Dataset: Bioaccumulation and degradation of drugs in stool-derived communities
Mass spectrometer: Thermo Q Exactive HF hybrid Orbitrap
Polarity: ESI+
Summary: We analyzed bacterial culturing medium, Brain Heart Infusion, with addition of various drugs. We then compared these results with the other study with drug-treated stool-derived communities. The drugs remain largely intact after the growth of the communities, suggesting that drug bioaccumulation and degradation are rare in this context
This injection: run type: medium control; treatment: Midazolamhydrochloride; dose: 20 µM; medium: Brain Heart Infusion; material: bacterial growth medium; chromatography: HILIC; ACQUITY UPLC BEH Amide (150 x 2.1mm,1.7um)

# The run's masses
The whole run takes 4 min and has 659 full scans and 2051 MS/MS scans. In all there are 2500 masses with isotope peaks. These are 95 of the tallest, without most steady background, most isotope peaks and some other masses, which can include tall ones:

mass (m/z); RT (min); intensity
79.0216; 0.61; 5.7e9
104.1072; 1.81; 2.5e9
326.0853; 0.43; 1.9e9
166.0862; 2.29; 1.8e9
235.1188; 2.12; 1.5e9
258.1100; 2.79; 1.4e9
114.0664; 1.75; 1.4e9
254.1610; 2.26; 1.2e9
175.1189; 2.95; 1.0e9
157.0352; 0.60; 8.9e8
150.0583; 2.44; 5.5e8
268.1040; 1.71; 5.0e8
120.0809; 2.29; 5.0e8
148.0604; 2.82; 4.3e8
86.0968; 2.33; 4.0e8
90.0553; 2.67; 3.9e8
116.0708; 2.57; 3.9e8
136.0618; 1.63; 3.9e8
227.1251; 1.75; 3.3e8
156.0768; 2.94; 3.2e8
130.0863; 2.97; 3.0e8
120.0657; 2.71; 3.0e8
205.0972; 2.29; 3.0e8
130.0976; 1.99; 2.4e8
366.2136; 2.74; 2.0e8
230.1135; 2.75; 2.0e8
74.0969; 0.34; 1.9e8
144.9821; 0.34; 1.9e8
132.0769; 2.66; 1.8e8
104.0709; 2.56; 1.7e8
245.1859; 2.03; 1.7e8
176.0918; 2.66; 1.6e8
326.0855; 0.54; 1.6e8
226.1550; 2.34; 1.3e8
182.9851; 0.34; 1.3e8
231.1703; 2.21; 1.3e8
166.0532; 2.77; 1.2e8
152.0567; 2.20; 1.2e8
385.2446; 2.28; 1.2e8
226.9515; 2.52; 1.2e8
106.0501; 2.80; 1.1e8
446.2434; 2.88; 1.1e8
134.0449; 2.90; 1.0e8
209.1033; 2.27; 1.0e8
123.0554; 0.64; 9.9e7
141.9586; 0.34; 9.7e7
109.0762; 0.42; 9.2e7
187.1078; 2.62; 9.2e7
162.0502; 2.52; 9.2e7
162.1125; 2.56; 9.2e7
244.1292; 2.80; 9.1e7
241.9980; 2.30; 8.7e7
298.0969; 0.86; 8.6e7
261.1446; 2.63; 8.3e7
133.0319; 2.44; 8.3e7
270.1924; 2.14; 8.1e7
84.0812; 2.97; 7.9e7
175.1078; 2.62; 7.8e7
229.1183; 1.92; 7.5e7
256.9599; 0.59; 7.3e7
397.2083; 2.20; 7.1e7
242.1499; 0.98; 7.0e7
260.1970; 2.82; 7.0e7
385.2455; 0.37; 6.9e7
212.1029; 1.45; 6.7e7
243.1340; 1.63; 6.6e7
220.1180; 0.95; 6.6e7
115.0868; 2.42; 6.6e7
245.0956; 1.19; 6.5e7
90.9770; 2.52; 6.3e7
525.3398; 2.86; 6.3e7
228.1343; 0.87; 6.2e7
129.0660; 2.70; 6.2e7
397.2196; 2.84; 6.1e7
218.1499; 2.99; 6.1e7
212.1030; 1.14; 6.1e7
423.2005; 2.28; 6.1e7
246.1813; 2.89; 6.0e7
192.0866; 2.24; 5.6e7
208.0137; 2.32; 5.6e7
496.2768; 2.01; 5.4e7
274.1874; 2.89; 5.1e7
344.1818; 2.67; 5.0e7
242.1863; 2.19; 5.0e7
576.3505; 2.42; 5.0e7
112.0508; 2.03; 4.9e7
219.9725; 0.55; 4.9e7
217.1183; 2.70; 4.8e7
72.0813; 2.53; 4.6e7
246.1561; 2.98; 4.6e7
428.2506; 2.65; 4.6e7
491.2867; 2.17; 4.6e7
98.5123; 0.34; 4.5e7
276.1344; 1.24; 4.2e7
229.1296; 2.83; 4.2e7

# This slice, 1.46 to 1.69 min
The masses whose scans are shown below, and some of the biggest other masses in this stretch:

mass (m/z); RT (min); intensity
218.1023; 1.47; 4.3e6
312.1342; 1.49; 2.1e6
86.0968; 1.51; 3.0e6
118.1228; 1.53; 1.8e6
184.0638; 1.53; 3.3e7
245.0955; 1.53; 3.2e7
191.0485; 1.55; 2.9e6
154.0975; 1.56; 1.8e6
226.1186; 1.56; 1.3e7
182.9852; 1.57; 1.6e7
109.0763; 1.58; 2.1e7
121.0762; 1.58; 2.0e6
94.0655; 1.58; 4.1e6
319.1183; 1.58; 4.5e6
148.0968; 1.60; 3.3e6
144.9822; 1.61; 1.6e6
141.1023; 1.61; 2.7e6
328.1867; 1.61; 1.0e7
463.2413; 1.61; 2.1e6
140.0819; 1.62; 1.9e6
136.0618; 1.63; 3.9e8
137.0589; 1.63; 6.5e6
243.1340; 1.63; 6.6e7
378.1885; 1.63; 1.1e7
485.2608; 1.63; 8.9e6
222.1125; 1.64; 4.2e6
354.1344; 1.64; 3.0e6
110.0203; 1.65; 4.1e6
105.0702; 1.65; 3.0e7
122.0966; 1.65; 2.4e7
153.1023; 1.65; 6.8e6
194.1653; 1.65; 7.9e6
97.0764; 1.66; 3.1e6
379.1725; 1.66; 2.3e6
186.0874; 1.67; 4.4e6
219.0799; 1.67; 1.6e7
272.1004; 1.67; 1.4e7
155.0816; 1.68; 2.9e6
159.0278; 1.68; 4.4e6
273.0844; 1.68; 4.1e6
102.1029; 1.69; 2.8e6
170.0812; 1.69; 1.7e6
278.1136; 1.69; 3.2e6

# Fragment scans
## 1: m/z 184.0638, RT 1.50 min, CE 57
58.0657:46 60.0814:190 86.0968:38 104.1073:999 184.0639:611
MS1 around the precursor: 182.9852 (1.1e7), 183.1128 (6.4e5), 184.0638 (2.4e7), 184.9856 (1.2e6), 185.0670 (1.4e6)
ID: Ion formula C5H14NO4S+; adduct and structure open.

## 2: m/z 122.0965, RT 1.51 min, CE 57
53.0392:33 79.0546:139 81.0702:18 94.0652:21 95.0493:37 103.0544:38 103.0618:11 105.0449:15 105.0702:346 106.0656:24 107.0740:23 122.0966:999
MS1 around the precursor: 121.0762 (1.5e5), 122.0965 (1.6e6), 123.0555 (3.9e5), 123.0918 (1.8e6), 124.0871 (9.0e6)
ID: Neutral losses: H3N (ammonia) to 105.0702. [M+H]+, C8H11N, NCCc1ccccc1, Phenethylamine [level 2] Alternative with the same formula: 3,4-Dimethylaniline (Cc1ccc(N)cc1C).

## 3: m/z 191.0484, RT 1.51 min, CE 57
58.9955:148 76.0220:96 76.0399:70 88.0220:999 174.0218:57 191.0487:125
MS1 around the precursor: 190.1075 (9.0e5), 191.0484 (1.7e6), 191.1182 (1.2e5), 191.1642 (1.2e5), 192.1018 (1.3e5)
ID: Fragment formulas: 88.0220 C3H6NS+, 76.0399 C2H6NO2+, 76.0220 C2H6NS+, 58.9955 C2H3S+. Ion C6H11N2O3S+, likely [M+H]+ of C6H10N2O3S; structure open. Class: Carboxylic acids and derivatives.
Possible structures for C6H10N2O3S [M+H]+ (probability):
2-[[(4R)-1,3-thiazolidine-4-carbonyl]amino]acetic acid, O=C(O)CNC(=O)C1CSCN1 (in silico) 19%
not listed 81%

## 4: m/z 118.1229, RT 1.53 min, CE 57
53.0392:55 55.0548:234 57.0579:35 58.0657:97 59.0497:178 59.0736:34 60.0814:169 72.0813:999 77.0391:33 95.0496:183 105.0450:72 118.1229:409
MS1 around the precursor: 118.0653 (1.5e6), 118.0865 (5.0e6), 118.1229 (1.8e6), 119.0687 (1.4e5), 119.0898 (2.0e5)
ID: Ion formula C6H16NO+; adduct and structure open.

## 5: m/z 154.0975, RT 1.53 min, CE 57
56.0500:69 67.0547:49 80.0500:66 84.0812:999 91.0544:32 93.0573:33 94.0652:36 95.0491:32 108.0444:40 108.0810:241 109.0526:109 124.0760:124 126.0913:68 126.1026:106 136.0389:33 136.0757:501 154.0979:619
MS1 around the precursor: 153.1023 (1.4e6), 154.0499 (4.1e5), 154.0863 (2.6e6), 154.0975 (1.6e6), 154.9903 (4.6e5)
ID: Ion formula C7H12N3O+; adduct and structure open.

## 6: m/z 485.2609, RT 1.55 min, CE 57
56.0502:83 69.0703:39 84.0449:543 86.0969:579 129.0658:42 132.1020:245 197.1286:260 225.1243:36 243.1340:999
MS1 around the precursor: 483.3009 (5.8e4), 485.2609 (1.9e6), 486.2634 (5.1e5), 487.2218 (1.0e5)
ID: Assigned product ions: 243.1340 C11H19N2O4+, 86.0969 C5H12N+, 84.0449 C4H6NO+. Tentative composition C22H37N4O8+.

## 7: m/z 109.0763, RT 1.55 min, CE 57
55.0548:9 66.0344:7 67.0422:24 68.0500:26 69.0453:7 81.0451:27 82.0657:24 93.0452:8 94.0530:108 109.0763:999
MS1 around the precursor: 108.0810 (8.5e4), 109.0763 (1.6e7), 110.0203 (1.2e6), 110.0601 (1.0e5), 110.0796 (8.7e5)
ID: Level 2: 2-Ethylpyrazine | C6H8N2 | [M+H]+ | CCc1cnccn1

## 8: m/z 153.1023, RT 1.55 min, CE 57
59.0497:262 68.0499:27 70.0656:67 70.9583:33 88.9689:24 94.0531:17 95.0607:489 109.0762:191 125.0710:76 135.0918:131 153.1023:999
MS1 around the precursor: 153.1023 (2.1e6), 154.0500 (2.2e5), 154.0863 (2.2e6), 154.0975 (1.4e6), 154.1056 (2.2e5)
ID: Ion formula C8H13N2O+; adduct and structure open.

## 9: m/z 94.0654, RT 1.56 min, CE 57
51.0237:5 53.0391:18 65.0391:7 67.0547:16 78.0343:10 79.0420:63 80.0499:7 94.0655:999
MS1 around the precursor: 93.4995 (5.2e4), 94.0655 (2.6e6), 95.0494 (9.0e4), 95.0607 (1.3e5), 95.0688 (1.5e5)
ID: Ion formula C6H8N+; adduct and structure open.

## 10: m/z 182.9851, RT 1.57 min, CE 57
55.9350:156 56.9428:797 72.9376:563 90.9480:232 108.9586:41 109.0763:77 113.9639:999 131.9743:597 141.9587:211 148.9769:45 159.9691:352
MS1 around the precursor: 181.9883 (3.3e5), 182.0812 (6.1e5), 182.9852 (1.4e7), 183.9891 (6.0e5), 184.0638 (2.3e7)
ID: Reads as inorganic or metal-containing ion.

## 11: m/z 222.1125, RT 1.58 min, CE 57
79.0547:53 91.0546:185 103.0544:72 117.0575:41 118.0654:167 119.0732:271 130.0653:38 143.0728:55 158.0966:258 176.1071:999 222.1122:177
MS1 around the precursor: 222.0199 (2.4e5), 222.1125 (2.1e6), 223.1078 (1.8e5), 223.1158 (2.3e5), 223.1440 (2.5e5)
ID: Precursor loses CH2O2 to 176.1071, CH2O2 + H2O to 158.0966. Fragment formulas: 176.1071 C11H14NO+, 158.0966 C11H12N+, 91.0546 C7H7+. [M+H]+ of C12H15NO3; best candidate, uncertain: 2-(2-oxopropylamino)-3-phenylpropanoic acid, CC(=O)CNC(Cc1ccccc1)C(=O)O.
Possible structures for C12H15NO3 [M+H]+ (probability):
2-(2-oxopropylamino)-3-phenylpropanoic acid, CC(=O)CNC(Cc1ccccc1)C(=O)O 65%
not listed 35%

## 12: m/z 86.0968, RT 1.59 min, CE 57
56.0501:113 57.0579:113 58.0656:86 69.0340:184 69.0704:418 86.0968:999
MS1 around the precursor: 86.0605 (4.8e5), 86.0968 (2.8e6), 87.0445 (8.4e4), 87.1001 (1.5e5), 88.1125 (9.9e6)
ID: Precursor loses NH3 to 69.0704, C2H4 to 58.0656. Assigned ions: 69.0704 C5H9+, 58.0656 C3H8N+, 56.0501 C3H6N+. Ion C5H12N+, likely [M+H]+ of C5H11N; structure open.
Possible structures for C5H11N [M+H]+ (probability):
Piperidine, C1CCNCC1 39%
3-methylbutan-1-imine, CC(C)CC=N 10%
2-methylbutan-1-imine, CCC(C)C=N 4%
not listed 47%

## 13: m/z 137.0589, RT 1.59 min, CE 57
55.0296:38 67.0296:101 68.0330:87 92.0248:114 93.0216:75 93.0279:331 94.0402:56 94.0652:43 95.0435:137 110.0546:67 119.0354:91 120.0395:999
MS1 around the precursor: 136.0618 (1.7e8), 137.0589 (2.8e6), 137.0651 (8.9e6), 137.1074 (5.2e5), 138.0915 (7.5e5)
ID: By mass alone: 94.0402 C4H4N3+, 92.0248 C4H2N3+, 67.0296 C3H3N2+. Formula: undetermined. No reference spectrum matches. The spectrum may be mixed.

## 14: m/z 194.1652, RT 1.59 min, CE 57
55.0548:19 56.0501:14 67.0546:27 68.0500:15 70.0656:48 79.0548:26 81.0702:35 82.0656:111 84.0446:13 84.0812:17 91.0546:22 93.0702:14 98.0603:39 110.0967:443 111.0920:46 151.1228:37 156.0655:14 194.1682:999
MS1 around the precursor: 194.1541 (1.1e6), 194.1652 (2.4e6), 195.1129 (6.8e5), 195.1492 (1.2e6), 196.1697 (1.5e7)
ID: By mass alone: 111.0920 C6H11N2+, 110.0967 C7H12N+, 82.0656 C5H8N+, 81.0702 C6H9+, 70.0656 C4H8N+. Formula candidates: C11H20N3+ 0.85. The first would be C11H19N3 as [M+H]+. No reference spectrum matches.

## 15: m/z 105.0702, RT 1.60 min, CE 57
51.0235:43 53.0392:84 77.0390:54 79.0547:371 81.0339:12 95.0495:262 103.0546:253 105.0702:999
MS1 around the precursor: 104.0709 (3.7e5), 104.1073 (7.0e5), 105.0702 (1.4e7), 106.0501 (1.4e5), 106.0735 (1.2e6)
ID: Appears at about the same time as scan 2, and the two masses fit one molecule, C8H11N, as [M+H]+ there and [M+H-NH3]+ here. The ion is then C8H9+.

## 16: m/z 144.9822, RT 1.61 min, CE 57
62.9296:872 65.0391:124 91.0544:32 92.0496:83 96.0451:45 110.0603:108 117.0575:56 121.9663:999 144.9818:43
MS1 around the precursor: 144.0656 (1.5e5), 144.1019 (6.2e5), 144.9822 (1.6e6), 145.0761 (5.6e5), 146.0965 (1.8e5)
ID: Reads as inorganic or metal-containing ion. A better scan would help confirm this.

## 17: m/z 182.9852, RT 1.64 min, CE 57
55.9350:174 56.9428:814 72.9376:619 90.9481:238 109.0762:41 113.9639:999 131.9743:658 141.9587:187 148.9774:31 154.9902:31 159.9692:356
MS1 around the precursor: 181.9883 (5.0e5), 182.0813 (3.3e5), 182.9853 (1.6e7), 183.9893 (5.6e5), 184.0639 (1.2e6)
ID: Reads as inorganic or metal-containing ion.

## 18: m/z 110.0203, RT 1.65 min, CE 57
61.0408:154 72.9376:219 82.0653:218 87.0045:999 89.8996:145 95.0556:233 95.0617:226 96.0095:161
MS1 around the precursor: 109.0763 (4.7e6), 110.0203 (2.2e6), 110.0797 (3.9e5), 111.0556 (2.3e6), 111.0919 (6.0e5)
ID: Reads as inorganic or metal-containing ion. A better scan would help confirm this.

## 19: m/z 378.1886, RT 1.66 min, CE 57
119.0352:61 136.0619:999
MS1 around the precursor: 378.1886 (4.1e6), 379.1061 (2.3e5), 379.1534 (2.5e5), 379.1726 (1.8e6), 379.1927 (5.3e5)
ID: By mass alone: 136.0619 C5H6N5+, 119.0352 C5H3N4+. Formula candidates: C16H24N7O4+ 0.25. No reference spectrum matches.

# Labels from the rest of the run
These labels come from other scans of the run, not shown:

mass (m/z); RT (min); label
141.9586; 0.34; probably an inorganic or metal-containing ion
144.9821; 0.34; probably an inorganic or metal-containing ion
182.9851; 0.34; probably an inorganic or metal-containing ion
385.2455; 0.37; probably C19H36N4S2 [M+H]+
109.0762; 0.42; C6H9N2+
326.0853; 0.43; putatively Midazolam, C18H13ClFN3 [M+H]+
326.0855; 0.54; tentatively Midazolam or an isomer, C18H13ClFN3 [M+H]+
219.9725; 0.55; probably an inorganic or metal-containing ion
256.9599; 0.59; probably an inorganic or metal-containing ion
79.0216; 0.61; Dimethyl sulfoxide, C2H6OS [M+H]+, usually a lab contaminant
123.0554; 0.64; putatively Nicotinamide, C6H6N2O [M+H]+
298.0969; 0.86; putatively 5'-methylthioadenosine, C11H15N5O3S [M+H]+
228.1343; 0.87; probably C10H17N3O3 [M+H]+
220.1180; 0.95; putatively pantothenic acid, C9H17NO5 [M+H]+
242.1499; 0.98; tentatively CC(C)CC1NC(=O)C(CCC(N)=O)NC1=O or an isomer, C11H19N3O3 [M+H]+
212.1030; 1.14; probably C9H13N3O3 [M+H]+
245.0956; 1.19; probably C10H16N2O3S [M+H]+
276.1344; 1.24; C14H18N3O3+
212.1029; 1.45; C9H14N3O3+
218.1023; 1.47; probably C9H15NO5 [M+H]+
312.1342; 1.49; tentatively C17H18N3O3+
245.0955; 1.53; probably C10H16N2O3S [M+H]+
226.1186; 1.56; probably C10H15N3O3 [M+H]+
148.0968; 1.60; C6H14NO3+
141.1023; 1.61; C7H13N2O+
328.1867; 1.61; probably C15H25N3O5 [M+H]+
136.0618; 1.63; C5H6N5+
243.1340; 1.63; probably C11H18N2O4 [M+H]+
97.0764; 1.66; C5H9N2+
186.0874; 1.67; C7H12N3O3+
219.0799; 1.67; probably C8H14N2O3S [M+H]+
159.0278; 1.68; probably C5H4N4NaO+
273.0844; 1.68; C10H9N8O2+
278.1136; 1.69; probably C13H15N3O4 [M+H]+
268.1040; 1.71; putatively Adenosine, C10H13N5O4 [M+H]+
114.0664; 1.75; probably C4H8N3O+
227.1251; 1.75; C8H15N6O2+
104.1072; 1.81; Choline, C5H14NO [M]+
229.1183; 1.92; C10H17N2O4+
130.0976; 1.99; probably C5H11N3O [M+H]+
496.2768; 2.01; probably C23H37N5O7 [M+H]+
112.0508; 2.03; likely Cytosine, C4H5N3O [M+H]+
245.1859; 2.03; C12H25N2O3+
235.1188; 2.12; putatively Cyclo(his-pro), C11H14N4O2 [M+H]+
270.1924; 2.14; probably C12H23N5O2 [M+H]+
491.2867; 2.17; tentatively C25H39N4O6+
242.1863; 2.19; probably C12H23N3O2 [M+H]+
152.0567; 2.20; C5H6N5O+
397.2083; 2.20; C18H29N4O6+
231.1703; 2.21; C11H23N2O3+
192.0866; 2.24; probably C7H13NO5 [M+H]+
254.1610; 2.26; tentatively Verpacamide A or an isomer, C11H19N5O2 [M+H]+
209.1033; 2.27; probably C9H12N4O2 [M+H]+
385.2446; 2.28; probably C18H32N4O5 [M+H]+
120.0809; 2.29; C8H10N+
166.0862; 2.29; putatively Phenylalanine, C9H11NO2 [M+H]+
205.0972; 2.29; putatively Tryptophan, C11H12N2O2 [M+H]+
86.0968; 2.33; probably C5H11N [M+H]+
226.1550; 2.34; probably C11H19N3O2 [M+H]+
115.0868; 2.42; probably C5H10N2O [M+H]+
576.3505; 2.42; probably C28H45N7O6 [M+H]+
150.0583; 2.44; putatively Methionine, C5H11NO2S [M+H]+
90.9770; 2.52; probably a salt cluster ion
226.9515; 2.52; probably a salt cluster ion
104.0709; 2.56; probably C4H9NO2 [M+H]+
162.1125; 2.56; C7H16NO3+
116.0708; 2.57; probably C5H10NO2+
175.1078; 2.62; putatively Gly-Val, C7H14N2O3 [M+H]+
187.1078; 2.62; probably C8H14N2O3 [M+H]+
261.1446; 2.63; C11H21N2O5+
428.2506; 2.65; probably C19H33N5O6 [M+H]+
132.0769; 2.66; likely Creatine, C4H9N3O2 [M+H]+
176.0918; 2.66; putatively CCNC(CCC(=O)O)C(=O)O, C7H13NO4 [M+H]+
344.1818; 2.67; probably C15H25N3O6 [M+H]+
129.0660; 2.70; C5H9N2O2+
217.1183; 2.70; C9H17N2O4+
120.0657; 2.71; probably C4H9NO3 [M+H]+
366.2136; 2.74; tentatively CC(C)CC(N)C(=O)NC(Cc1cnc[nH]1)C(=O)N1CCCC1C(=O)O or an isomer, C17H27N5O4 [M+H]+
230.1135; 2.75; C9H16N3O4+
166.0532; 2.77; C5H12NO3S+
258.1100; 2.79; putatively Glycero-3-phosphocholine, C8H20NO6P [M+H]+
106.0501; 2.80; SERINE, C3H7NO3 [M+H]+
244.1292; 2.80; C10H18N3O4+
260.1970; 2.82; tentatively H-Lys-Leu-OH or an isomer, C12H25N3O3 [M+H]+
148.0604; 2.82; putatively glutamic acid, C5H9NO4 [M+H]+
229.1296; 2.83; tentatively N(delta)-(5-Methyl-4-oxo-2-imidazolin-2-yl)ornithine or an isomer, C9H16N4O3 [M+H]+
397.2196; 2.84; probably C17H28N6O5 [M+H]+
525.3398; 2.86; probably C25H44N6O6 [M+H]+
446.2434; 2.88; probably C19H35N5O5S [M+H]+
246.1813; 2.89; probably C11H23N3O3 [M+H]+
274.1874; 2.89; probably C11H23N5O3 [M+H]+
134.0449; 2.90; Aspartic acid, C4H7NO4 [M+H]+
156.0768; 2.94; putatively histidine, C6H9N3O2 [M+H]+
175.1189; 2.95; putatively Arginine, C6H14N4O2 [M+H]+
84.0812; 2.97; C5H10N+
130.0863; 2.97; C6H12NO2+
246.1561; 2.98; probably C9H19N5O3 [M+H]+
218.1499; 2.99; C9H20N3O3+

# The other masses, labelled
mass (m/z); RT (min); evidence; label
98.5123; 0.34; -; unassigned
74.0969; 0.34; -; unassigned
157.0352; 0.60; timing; probably [2M+H]+ of the molecule that gives 79.0216 (Dimethyl sulfoxide), usually a lab contaminant
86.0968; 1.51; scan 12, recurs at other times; probably C5H11N [M+H]+ (perhaps background, or a peak's tail)
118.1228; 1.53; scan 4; C6H16NO+
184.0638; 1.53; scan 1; C5H14NO4S+
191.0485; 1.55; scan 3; probably C6H10N2O3S [M+H]+
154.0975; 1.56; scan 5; C7H12N3O+
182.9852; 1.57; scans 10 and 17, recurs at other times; probably an inorganic or metal-containing ion (perhaps background, or a peak's tail)
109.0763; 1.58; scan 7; putatively 2-Ethylpyrazine, C6H8N2 [M+H]+
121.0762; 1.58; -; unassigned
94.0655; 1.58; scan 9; C6H8N+
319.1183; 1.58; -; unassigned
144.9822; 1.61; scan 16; probably an inorganic or metal-containing ion
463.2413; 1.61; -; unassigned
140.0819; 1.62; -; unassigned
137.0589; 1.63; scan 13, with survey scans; probably an isotope peak of 136.0618
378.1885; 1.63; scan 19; unassigned
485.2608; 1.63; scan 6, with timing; probably [2M+H]+ of the molecule that gives 243.1340 (C11H18N2O4)
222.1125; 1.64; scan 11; tentatively 2-(2-oxopropylamino)-3-phenylpropanoic acid, C12H15NO3 [M+H]+
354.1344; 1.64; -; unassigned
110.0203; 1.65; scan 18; probably an inorganic or metal-containing ion
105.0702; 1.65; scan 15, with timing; probably [M+H-NH3]+ of the molecule that gives 122.0966 (putatively Phenethylamine or an isomer)
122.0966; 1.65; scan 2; putatively Phenethylamine or an isomer, C8H11N [M+H]+
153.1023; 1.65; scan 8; C8H13N2O+
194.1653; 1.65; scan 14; unassigned
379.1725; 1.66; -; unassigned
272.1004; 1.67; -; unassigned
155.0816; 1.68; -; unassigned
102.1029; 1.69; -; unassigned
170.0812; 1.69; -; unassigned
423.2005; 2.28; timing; probably [M+K]+ of the molecule that gives 385.2446 (C18H32N4O5)
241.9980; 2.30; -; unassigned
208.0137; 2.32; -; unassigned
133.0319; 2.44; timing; probably [M+H-NH3]+ of the molecule that gives 150.0583 (putatively Methionine)
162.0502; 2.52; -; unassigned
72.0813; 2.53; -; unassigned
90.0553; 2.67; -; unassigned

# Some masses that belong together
- At 0.61 min, 2 masses probably come from one molecule, Dimethyl sulfoxide (C2H6OS), usually a lab contaminant: 79.0216 [M+H]+ and 157.0352 [2M+H]+.
- At 1.63 min, 2 masses probably come from one molecule, C11H18N2O4: 243.1340 [M+H]+ and 485.2608 [2M+H]+.
- At 1.65 min, 2 masses probably come from one molecule, putatively Phenethylamine or an isomer (C8H11N): 122.0966 [M+H]+ and 105.0702 [M+H-NH3]+.
- At 2.28 min, 2 masses probably come from one molecule, C18H32N4O5: 385.2446 [M+H]+ and 423.2005 [M+K]+.
- At 2.44 min, 2 masses probably come from one molecule, putatively Methionine (C5H11NO2S): 150.0583 [M+H]+ and 133.0319 [M+H-NH3]+.